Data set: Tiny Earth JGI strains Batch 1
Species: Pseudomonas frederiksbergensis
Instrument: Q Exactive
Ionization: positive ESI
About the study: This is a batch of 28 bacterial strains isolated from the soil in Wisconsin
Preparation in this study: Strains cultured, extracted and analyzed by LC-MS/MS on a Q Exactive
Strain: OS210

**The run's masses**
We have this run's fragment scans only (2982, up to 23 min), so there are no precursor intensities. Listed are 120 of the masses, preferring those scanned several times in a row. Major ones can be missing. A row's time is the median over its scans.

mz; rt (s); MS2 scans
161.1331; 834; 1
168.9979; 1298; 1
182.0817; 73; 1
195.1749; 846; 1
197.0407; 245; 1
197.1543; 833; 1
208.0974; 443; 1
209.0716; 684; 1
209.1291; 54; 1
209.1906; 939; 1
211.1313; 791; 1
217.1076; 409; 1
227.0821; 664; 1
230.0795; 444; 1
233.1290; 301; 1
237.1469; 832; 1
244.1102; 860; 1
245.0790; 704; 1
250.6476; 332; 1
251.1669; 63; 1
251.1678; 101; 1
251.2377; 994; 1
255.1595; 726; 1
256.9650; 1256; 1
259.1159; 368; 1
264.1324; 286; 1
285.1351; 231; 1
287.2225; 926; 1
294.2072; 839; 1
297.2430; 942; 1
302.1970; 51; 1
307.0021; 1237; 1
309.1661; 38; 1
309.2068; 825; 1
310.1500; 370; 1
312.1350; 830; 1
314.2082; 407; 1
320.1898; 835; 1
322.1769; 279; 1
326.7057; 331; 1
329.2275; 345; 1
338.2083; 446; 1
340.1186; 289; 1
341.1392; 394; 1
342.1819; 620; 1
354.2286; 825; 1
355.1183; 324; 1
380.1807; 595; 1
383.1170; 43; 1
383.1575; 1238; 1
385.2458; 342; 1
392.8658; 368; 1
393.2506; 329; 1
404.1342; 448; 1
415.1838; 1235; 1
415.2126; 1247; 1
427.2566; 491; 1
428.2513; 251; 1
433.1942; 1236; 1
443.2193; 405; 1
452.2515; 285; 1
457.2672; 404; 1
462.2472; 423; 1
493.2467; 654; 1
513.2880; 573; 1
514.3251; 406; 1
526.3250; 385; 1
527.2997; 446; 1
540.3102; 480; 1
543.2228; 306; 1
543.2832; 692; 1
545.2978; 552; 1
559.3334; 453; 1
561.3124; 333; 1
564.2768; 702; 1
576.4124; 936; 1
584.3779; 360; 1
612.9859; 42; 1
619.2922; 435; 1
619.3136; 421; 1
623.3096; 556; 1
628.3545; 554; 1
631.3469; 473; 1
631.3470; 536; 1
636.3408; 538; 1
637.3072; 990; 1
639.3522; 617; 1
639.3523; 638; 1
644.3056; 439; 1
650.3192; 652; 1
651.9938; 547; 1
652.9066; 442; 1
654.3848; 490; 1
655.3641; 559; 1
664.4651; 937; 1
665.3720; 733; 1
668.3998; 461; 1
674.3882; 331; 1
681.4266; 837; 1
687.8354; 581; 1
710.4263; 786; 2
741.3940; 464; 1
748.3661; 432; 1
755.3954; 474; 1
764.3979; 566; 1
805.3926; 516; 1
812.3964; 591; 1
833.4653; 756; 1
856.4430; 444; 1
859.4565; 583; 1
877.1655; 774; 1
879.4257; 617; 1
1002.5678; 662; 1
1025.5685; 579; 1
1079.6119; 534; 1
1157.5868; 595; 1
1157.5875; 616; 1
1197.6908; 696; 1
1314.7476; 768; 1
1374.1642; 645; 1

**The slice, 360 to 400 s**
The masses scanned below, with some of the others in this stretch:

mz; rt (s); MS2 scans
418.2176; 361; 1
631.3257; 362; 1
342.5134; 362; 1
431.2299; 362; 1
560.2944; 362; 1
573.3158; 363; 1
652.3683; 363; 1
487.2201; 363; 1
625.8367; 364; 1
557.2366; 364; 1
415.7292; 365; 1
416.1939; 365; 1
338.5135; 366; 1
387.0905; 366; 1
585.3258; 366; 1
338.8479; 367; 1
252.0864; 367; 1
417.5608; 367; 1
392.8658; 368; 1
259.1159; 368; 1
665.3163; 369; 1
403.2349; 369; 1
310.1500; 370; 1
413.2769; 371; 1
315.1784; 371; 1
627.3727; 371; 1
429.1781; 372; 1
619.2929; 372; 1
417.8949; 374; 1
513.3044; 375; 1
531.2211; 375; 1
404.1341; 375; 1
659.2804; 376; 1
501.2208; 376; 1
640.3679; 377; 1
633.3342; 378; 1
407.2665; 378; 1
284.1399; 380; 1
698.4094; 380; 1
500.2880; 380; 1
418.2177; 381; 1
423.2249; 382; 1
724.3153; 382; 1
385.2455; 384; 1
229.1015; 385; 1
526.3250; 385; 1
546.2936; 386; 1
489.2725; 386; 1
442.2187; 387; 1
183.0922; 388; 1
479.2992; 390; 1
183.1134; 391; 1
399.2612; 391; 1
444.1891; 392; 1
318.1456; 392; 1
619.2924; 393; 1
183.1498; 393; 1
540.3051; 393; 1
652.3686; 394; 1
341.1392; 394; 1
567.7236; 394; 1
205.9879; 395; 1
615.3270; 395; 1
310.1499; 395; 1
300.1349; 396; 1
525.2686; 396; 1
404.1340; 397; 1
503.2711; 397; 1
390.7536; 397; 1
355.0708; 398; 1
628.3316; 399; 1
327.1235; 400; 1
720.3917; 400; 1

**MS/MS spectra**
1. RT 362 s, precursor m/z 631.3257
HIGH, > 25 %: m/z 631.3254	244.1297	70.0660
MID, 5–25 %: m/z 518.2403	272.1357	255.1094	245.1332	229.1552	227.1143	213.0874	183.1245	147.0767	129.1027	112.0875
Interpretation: C26H47N8O8S+; most likely C26H46N8O8S as [M+H]+. No structure assigned.
Candidates for C26H46N8O8S [M+H]+, with the chance of each: CSCCC(NC(=O)C(CC(=O)O)NC(=O)C(N)CCCNC(=N)N)C(=O)N1CCCC1C(=O)NC(CC(C)C)C(=O)O (in silico) (11%); not listed (89%)
Peak formulas, by exact mass: m/z 70.0660 C4H8N+; m/z 112.0875 C5H10N3+; m/z 129.1027 C6H13N2O+; m/z 147.0767 C5H11N2O3+; m/z 183.1245 C8H15N4O+; m/z 213.0874 C9H13N2O4+; m/z 229.1552 C11H21N2O3+; m/z 244.1297 C10H18N3O4+; m/z 255.1094 C10H15N4O4+; m/z 518.2403 C20H36N7O7S+; m/z 631.3254 C26H47N8O8S+ (precursor)

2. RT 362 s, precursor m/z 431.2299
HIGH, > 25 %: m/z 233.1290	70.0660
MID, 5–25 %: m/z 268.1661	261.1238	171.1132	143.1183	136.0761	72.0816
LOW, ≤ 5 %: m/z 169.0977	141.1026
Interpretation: C22H31N4O5+; most likely C22H30N4O5 as [M+H]+. No structure assigned. Class: Carboxylic acids and derivatives.
Peak formulas, by exact mass: m/z 70.0660 C4H8N+; m/z 72.0816 C4H10N+; m/z 136.0761 C8H10NO+; m/z 141.1026 C7H13N2O+; m/z 143.1183 C7H15N2O+; m/z 169.0977 C8H13N2O2+; m/z 171.1132 C8H15N2O2+; m/z 233.1290 C13H17N2O2+; m/z 261.1238 C14H17N2O3+; m/z 268.1661 C13H22N3O3+

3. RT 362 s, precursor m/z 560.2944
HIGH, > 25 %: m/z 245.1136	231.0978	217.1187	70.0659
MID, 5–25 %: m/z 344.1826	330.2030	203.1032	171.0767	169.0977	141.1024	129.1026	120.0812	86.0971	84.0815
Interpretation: C24H42N5O10+; most likely C24H41N5O10 as [M+H]+. No structure assigned. Class: Polypeptides.
Candidates for C24H41N5O10 [M+H]+, with the chance of each: CCC(C)C(NC(=O)C(CCC(=O)O)NC(=O)C(N)C(C)O)C(=O)N1CCCC1C(=O)NC(C(=O)O)C(C)O (in silico) (9%); CC(C)CC(NC(=O)C(CCC(=O)O)NC(=O)C(N)C(C)O)C(=O)N1CCCC1C(=O)NC(C(=O)O)C(C)O (in silico) (5%); not listed (86%)
Peak formulas, by exact mass: m/z 70.0659 C4H8N+; m/z 84.0815 C5H10N+; m/z 86.0971 C5H12N+; m/z 120.0812 C8H10N+; m/z 129.1026 C6H13N2O+; m/z 141.1024 C7H13N2O+; m/z 169.0977 C8H13N2O2+; m/z 171.0767 C7H11N2O3+; m/z 203.1032 C8H15N2O4+; m/z 217.1187 C9H17N2O4+; m/z 231.0978 C9H15N2O5+; m/z 245.1136 C10H17N2O5+; m/z 330.2030 C15H28N3O5+; m/z 344.1826 C15H26N3O6+

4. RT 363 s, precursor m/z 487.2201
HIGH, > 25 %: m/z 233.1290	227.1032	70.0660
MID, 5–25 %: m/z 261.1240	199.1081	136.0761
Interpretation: C24H31N4O7+; most likely C24H30N4O7 as [M+H]+. No structure assigned.
Candidates for C24H30N4O7 [M+H]+, with the chance of each: O=C(O)CCC1NC(=O)C2CCCN2C(=O)C(Cc2ccc(O)cc2)NC(=O)C2CCCN2C1=O (in silico) (19%); not listed (81%)
Peak formulas, by exact mass: m/z 70.0660 C4H8N+; m/z 136.0761 C8H10NO+; m/z 199.1081 C9H15N2O3+; m/z 227.1032 C10H15N2O4+; m/z 233.1290 C13H17N2O2+; m/z 261.1240 C14H17N2O3+

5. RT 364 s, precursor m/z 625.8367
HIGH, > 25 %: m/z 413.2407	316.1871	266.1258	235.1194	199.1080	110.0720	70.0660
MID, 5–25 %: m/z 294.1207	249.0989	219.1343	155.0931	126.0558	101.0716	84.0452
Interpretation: Fragments with one fitting formula: 155.0931 C6H11N4O+, 126.0558 C6H8NO2+, 110.0720 C5H8N3+, 101.0716 C4H9N2O+, 84.0452 C4H6NO+. Often a marker: 110.0720 (histidine immonium); isomers are possible. Formula: undetermined. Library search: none.

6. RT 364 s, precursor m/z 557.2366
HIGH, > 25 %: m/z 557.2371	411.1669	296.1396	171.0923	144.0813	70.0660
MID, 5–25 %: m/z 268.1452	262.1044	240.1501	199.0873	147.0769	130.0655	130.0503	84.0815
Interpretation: C26H33N6O8+; most likely C26H32N6O8 as [M+H]+. No structure assigned. Class: Carboxylic acids and derivatives.
Candidates for C26H32N6O8 [M+H]+, with the chance of each: NC(=O)CCC(NC(=O)C(CC(=O)O)NC(=O)C1Cc2c([nH]c3ccccc23)CN1C(=O)C1CCCN1)C(=O)O (in silico) (10%); not listed (90%)
Peak formulas, by exact mass: m/z 70.0660 C4H8N+; m/z 84.0815 C5H10N+; m/z 130.0503 C5H8NO3+; m/z 130.0655 C9H8N+; m/z 144.0813 C10H10N+; m/z 147.0769 C5H11N2O3+; m/z 171.0923 C11H11N2+; m/z 199.0873 C12H11N2O+; m/z 240.1501 C15H18N3+; m/z 262.1044 C9H16N3O6+; m/z 268.1452 C16H18N3O+; m/z 296.1396 C17H18N3O2+; m/z 411.1669 C21H23N4O5+; m/z 557.2371 C26H33N6O8+ (precursor)

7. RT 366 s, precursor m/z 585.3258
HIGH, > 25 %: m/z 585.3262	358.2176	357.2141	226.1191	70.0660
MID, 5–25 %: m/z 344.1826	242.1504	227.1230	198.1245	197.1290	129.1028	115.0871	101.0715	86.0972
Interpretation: C26H45N6O9+; most likely C26H44N6O9 as [M+H]+. No structure assigned.
Peak formulas, by exact mass: m/z 70.0660 C4H8N+; m/z 86.0972 C5H12N+; m/z 101.0715 C4H9N2O+; m/z 115.0871 C5H11N2O+; m/z 129.1028 C6H13N2O+; m/z 197.1290 C10H17N2O2+; m/z 198.1245 C9H16N3O2+; m/z 226.1191 C10H16N3O3+; m/z 242.1504 C11H20N3O3+; m/z 344.1826 C15H26N3O6+; m/z 585.3262 C26H45N6O9+ (precursor)

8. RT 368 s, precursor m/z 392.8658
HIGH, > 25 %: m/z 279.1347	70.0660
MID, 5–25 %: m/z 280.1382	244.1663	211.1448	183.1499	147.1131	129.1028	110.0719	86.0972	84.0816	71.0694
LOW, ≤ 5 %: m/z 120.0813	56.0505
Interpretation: Fragments with one fitting formula: 147.1131 C6H15N2O2+, 129.1028 C6H13N2O+, 110.0719 C5H8N3+, 86.0972 C5H12N+. Formula: undetermined. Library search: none.

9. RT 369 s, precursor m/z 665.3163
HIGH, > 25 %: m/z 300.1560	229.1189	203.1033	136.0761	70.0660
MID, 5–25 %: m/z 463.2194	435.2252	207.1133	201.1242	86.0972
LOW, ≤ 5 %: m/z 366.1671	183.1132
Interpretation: C30H45N6O11+; most likely C30H44N6O11 as [M+H]+. No structure assigned. Class: Polypeptides.
Candidates for C30H44N6O11 [M+H]+, with the chance of each: CC(C)CC(N)C(=O)NC(CC(=O)O)C(=O)NC(C)C(=O)NC(Cc1ccc(O)cc1)C(=O)N1CCCC1C(=O)NC(CO)C(=O)O (in silico) (14%); not listed (86%)
Peak formulas, by exact mass: m/z 70.0660 C4H8N+; m/z 86.0972 C5H12N+; m/z 136.0761 C8H10NO+; m/z 183.1132 C9H15N2O2+; m/z 201.1242 C9H17N2O3+; m/z 203.1033 C8H15N2O4+; m/z 207.1133 C11H15N2O2+; m/z 229.1189 C10H17N2O4+; m/z 300.1560 C13H22N3O5+; m/z 366.1671 C17H24N3O6+

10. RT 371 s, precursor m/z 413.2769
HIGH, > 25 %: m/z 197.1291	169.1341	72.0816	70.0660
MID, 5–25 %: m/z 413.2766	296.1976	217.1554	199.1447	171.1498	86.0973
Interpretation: C20H37N4O5+; most likely C20H36N4O5 as [M+H]+. No structure assigned. Class: Polypeptides.
Candidates for C20H36N4O5 [M+H]+, with the chance of each: CC(C)C(NC(=O)C(NC(=O)C(NC(=O)C1CCCN1)C(C)C)C(C)C)C(=O)O (in silico) (20%); not listed (80%)
Peak formulas, by exact mass: m/z 70.0660 C4H8N+; m/z 72.0816 C4H10N+; m/z 86.0973 C5H12N+; m/z 169.1341 C9H17N2O+; m/z 171.1498 C9H19N2O+; m/z 197.1291 C10H17N2O2+; m/z 199.1447 C10H19N2O2+; m/z 217.1554 C10H21N2O3+; m/z 296.1976 C15H26N3O3+; m/z 413.2766 C20H37N4O5+ (precursor)

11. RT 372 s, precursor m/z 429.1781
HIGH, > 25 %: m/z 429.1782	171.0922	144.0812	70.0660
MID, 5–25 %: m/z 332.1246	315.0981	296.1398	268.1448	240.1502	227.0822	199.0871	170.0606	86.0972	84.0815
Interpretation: C21H25N4O6+; most likely C21H24N4O6 as [M+H]+. No structure assigned. Class: Carboxylic acids and derivatives.
Candidates for C21H24N4O6 [M+H]+, with the chance of each: O=C(O)CC(NC(=O)C1Cc2c([nH]c3ccccc23)CN1C(=O)C1CCCN1)C(=O)O (in silico) (22%); not listed (78%)
Peak formulas, by exact mass: m/z 70.0660 C4H8N+; m/z 84.0815 C5H10N+; m/z 86.0972 C5H12N+; m/z 144.0812 C10H10N+; m/z 170.0606 C11H8NO+; m/z 171.0922 C11H11N2+; m/z 199.0871 C12H11N2O+; m/z 227.0822 C13H11N2O2+; m/z 240.1502 C15H18N3+; m/z 268.1448 C16H18N3O+; m/z 296.1398 C17H18N3O2+; m/z 315.0981 C16H15N2O5+; m/z 332.1246 C16H18N3O5+; m/z 429.1782 C21H25N4O6+ (precursor)

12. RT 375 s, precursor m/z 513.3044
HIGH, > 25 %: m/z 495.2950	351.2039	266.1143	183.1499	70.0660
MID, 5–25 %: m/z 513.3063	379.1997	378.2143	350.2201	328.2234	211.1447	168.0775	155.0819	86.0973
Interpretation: C23H41N6O7+; most likely C23H40N6O7 as [M+H]+. No structure assigned. Class: Polypeptides.
Peak formulas, by exact mass: m/z 70.0660 C4H8N+; m/z 86.0973 C5H12N+; m/z 155.0819 C7H11N2O2+; m/z 168.0775 C7H10N3O2+; m/z 183.1499 C10H19N2O+; m/z 211.1447 C11H19N2O2+; m/z 266.1143 C12H16N3O4+; m/z 328.2234 C16H30N3O4+; m/z 350.2201 C17H28N5O3+; m/z 351.2039 C17H27N4O4+; m/z 378.2143 C18H28N5O4+; m/z 379.1997 C18H27N4O5+; m/z 495.2950 C23H39N6O6+; m/z 513.3063 C23H41N6O7+ (precursor)

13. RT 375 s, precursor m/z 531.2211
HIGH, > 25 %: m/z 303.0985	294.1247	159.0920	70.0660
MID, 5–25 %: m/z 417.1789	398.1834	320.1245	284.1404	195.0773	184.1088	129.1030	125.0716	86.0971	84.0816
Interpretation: C24H31N6O8+; most likely C24H30N6O8 as [M+H]+. No structure assigned. Class: Polypeptides.
Candidates for C24H30N6O8 [M+H]+, with the chance of each: NC(=O)CC(N)C(=O)N1CCCC1C(=O)NC(Cc1c[nH]c2ccccc12)C(=O)NC(CC(=O)O)C(=O)O (in silico) (22%); not listed (78%)
Peak formulas, by exact mass: m/z 70.0660 C4H8N+; m/z 84.0816 C5H10N+; m/z 86.0971 C5H12N+; m/z 125.0716 C6H9N2O+; m/z 129.1030 C6H13N2O+; m/z 159.0920 C10H11N2+; m/z 184.1088 C8H14N3O2+; m/z 195.0773 C9H11N2O3+; m/z 284.1404 C16H18N3O2+; m/z 294.1247 C17H16N3O2+; m/z 303.0985 C15H15N2O5+; m/z 320.1245 C15H18N3O5+; m/z 417.1789 C20H25N4O6+

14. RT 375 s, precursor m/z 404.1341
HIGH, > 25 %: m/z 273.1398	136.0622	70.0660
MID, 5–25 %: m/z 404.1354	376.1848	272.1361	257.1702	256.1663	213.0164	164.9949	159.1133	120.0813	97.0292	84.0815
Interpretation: [M+H]+ of C14H22N5O7P; a weak lead is B-Factor, CCCCOP(=O)(O)OC1C(CO)OC(n2cnc3c(N)ncnc32)C1O or something close to it.
Peak formulas, by exact mass: m/z 70.0660 C4H8N+; m/z 84.0815 C5H10N+; m/z 97.0292 C5H5O2+; m/z 120.0813 C8H10N+; m/z 136.0622 C5H6N5+; m/z 159.1133 C7H15N2O2+; m/z 164.9949 C4H6O5P+; m/z 213.0164 C5H10O7P+; m/z 256.1663 C12H22N3O3+; m/z 272.1361 C10H18N5O4+; m/z 404.1354 C14H23N5O7P+ (precursor)

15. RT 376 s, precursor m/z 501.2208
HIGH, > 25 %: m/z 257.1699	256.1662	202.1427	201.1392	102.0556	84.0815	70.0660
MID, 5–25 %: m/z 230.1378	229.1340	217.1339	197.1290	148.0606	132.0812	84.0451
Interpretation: C21H33N4O10+; most likely C21H32N4O10 as [M+H]+. No structure assigned. A better scan would help confirm this.
Candidates for C21H32N4O10 [M+H]+, with the chance of each: CC(C)CC(NC(=O)C1CCC(=O)N1)C(=O)NC(CCC(=O)O)C(=O)NC(CCC(=O)O)C(=O)O (in silico) (10%); CCC(C)C(NC(=O)C1CCC(=O)N1)C(=O)NC(CCC(=O)O)C(=O)NC(CCC(=O)O)C(=O)O (in silico) (4%); not listed (86%)
Peak formulas, by exact mass: m/z 70.0660 C4H8N+; m/z 84.0451 C4H6NO+; m/z 84.0815 C5H10N+; m/z 102.0556 C4H8NO2+; m/z 132.0812 C9H10N+; m/z 148.0606 C5H10NO4+; m/z 197.1290 C10H17N2O2+; m/z 201.1392 C13H17N2+; m/z 217.1339 C13H17N2O+; m/z 229.1340 C14H17N2O+; m/z 256.1662 C12H22N3O3+

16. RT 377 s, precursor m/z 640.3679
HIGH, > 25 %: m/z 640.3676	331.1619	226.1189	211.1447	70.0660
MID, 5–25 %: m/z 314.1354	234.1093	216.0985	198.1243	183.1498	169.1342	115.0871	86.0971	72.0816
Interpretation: C29H50N7O9+; most likely C29H49N7O9 as [M+H]+. No structure assigned. Class: Polypeptides.
Peak formulas, by exact mass: m/z 70.0660 C4H8N+; m/z 72.0816 C4H10N+; m/z 86.0971 C5H12N+; m/z 115.0871 C5H11N2O+; m/z 169.1342 C9H17N2O+; m/z 183.1498 C10H19N2O+; m/z 198.1243 C9H16N3O2+; m/z 211.1447 C11H19N2O2+; m/z 216.0985 C8H14N3O4+; m/z 226.1189 C10H16N3O3+; m/z 234.1093 C8H16N3O5+; m/z 314.1354 C13H20N3O6+; m/z 331.1619 C13H23N4O6+; m/z 640.3676 C29H50N7O9+ (precursor)

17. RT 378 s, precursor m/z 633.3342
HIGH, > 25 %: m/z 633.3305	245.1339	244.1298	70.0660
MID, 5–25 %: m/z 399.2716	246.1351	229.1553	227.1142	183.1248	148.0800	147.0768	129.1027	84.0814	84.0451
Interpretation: Fragments with one fitting formula: 147.0768 C5H11N2O3+, 129.1027 C6H13N2O+, 84.0814 C5H10N+, 84.0451 C4H6NO+. Often a marker: 84.0814 (lysine or pipecolate immonium), 84.0451 (glutamate or glutamine fragment); isomers are possible. Formula: undetermined. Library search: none.

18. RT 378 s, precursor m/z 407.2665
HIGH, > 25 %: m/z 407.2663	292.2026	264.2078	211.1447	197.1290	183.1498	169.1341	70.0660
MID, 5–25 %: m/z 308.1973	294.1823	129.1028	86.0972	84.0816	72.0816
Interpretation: The ion is C21H35N4O4+.
Peak formulas, by exact mass: m/z 70.0660 C4H8N+; m/z 72.0816 C4H10N+; m/z 84.0816 C5H10N+; m/z 86.0972 C5H12N+; m/z 129.1028 C6H13N2O+; m/z 169.1341 C9H17N2O+; m/z 183.1498 C10H19N2O+; m/z 197.1290 C10H17N2O2+; m/z 211.1447 C11H19N2O2+; m/z 264.2078 C15H26N3O+; m/z 292.2026 C16H26N3O2+; m/z 294.1823 C15H24N3O3+; m/z 308.1973 C16H26N3O3+; m/z 407.2663 C21H35N4O4+ (precursor)

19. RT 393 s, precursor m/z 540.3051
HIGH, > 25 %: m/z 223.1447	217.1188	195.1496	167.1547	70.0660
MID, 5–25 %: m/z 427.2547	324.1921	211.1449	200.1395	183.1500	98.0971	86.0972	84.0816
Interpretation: Fragments with one fitting formula: 167.1547 C10H19N2+, 98.0971 C6H12N+, 86.0972 C5H12N+. Formula: undetermined. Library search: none.

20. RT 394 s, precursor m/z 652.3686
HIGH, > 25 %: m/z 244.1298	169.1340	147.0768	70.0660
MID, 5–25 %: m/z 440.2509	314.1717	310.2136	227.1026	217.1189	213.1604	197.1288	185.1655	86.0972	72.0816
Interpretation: C30H50N7O9+; most likely C30H49N7O9 as [M+H]+. No structure assigned.
Peak formulas, by exact mass: m/z 70.0660 C4H8N+; m/z 72.0816 C4H10N+; m/z 86.0972 C5H12N+; m/z 147.0768 C5H11N2O3+; m/z 169.1340 C9H17N2O+; m/z 185.1655 C10H21N2O+; m/z 197.1288 C10H17N2O2+; m/z 213.1604 C11H21N2O2+; m/z 217.1189 C9H17N2O4+; m/z 227.1026 C10H15N2O4+; m/z 244.1298 C10H18N3O4+; m/z 310.2136 C16H28N3O3+; m/z 314.1717 C14H24N3O5+; m/z 440.2509 C20H34N5O6+

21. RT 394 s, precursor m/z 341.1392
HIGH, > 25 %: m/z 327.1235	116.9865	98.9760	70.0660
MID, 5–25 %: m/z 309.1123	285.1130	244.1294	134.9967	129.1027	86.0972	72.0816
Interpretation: Neutral losses: CH4O to 309.1123. Fragments with one fitting formula: 129.1027 C6H13N2O+, 86.0972 C5H12N+. Formula: undetermined. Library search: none.

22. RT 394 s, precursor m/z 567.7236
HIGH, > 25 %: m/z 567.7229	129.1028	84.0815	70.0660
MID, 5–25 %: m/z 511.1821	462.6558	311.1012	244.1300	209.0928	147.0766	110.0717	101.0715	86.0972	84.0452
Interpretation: Fragments with one fitting formula: 147.0766 C5H11N2O3+, 129.1028 C6H13N2O+, 110.0717 C5H8N3+, 101.0715 C4H9N2O+, 86.0972 C5H12N+, 84.0815 C5H10N+. Often a marker: 86.0972 (leucine or isoleucine immonium), 84.0815 (lysine or pipecolate immonium); isomers are possible. Formula: undetermined. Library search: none.

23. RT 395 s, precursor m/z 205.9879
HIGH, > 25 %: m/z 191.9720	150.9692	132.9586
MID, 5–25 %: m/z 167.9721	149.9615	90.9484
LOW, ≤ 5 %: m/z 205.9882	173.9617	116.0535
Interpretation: Reads as inorganic or metal-containing ion.

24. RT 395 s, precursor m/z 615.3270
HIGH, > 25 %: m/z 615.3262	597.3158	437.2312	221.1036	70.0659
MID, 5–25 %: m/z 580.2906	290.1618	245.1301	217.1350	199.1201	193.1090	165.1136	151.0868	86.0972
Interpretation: Neutral losses: H2O to 597.3158, H2O + NH3 to 580.2906. Fragments with one fitting formula: 165.1136 C8H13N4+, 151.0868 C8H11N2O+. Formula: undetermined. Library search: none.

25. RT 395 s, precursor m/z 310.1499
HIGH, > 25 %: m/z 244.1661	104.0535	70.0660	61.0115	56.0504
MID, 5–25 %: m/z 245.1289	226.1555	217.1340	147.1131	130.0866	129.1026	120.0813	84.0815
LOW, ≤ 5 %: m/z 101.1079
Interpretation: Fragments with one fitting formula: 147.1131 C6H15N2O2+, 130.0866 C6H12NO2+, 129.1026 C6H13N2O+, 84.0815 C5H10N+. Often a marker: 84.0815 (lysine or pipecolate immonium); isomers are possible. Formula: undetermined. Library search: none.

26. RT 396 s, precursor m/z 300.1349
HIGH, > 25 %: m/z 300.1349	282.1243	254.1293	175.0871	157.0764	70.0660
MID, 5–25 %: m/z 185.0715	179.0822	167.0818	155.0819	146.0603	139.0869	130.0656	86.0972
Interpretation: [M+H]+ of C16H17N3O3; a weak lead is O=C1C2CC3(O)c4ccccc4NC3N2C(=O)C2CCCN12 or something close to it. Class: Indoles and derivatives.
Peak formulas, by exact mass: m/z 70.0660 C4H8N+; m/z 86.0972 C5H12N+; m/z 130.0656 C9H8N+; m/z 139.0869 C7H11N2O+; m/z 146.0603 C9H8NO+; m/z 155.0819 C7H11N2O2+; m/z 157.0764 C10H9N2+; m/z 167.0818 C8H11N2O2+; m/z 175.0871 C10H11N2O+; m/z 179.0822 C9H11N2O2+; m/z 185.0715 C11H9N2O+; m/z 254.1293 C15H16N3O+; m/z 282.1243 C16H16N3O2+; m/z 300.1349 C16H18N3O3+ (precursor)

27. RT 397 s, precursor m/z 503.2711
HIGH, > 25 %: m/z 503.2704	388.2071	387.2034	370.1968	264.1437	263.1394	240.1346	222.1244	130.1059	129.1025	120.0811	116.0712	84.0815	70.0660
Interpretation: Fragments with one fitting formula: 129.1025 C6H13N2O+, 120.0811 C8H10N+, 116.0712 C5H10NO2+, 84.0815 C5H10N+. Often a marker: 120.0811 (phenylalanine immonium), 84.0815 (lysine or pipecolate immonium); isomers are possible. Formula: undetermined. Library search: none.

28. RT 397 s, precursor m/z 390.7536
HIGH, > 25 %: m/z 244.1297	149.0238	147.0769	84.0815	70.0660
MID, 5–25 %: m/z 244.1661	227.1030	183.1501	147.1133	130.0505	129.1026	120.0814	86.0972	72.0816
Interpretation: Fragments with one fitting formula: 147.1133 C6H15N2O2+, 147.0769 C5H11N2O3+, 130.0505 C5H8NO3+, 129.1026 C6H13N2O+, 120.0814 C8H10N+, 86.0972 C5H12N+, 84.0815 C5H10N+. Often a marker: 84.0815 (lysine or pipecolate immonium); isomers are possible. Formula: undetermined. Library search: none.

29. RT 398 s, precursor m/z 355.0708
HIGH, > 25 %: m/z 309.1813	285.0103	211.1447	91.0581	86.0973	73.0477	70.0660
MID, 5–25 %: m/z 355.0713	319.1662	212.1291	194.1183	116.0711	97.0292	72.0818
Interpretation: Reads as siloxane background ion.

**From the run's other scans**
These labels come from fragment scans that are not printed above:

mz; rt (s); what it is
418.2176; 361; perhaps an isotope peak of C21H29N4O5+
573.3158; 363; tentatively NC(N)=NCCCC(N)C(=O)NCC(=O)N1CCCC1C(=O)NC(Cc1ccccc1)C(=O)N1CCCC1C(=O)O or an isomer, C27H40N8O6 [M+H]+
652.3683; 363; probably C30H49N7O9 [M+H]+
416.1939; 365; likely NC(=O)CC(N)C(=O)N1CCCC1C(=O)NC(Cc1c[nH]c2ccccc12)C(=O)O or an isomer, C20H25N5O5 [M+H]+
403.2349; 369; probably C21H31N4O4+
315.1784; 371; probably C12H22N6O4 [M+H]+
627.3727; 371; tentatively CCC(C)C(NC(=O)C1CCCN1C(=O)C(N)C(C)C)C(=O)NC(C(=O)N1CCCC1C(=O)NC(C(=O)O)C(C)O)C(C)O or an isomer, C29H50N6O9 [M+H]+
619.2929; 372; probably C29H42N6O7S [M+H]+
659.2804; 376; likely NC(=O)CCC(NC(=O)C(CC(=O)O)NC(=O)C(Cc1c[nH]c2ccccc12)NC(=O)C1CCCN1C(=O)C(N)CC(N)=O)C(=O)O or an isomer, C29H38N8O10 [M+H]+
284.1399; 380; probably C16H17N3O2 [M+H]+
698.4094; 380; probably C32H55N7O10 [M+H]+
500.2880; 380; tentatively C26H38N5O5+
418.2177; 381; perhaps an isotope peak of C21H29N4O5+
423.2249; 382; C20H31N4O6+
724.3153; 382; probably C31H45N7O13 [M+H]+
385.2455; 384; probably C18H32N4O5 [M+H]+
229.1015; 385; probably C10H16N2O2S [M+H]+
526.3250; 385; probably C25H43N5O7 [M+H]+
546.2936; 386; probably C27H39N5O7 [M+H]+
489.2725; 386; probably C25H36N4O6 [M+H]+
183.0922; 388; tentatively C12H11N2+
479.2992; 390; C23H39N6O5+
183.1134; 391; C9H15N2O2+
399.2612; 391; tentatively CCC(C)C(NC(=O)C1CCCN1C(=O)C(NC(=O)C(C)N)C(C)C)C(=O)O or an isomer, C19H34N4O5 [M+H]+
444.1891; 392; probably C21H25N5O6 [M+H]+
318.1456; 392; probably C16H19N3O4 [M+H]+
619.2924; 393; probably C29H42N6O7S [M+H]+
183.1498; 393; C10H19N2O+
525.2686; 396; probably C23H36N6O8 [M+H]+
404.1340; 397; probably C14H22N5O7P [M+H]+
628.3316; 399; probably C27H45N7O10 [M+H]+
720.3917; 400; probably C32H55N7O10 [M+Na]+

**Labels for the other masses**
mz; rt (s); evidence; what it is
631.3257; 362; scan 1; probably C26H46N8O8S [M+H]+
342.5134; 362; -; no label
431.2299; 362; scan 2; probably C22H30N4O5 [M+H]+
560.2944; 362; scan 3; probably C24H41N5O10 [M+H]+
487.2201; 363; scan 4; probably C24H30N4O7 [M+H]+
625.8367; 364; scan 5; no label
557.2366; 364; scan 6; probably C26H32N6O8 [M+H]+
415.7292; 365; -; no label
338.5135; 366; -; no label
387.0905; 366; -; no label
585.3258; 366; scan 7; probably C26H44N6O9 [M+H]+
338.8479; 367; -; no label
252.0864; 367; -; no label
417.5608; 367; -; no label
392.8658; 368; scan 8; no label
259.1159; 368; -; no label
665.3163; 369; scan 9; probably C30H44N6O11 [M+H]+
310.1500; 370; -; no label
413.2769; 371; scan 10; probably C20H36N4O5 [M+H]+
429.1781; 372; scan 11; probably C21H24N4O6 [M+H]+
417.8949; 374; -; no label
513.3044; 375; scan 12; probably C23H40N6O7 [M+H]+
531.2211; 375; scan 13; probably C24H30N6O8 [M+H]+
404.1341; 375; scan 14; tentatively B-Factor or an isomer, C14H22N5O7P [M+H]+
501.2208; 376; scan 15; probably C21H32N4O10 [M+H]+
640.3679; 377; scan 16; probably C29H49N7O9 [M+H]+
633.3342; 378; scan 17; no label
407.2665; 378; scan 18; C21H35N4O4+
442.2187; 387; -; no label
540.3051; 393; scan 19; no label
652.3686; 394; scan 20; probably C30H49N7O9 [M+H]+
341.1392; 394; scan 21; no label
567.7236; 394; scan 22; no label
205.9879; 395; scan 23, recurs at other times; probably an inorganic or metal-containing ion (perhaps background, or a peak's tail)
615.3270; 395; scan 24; no label
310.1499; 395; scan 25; no label
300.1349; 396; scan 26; tentatively O=C1C2CC3(O)c4ccccc4NC3N2C(=O)C2CCCN12 or an isomer, C16H17N3O3 [M+H]+
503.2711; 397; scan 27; no label
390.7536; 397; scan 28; no label
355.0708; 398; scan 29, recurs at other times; probably a siloxane background ion (perhaps background, or a peak's tail)
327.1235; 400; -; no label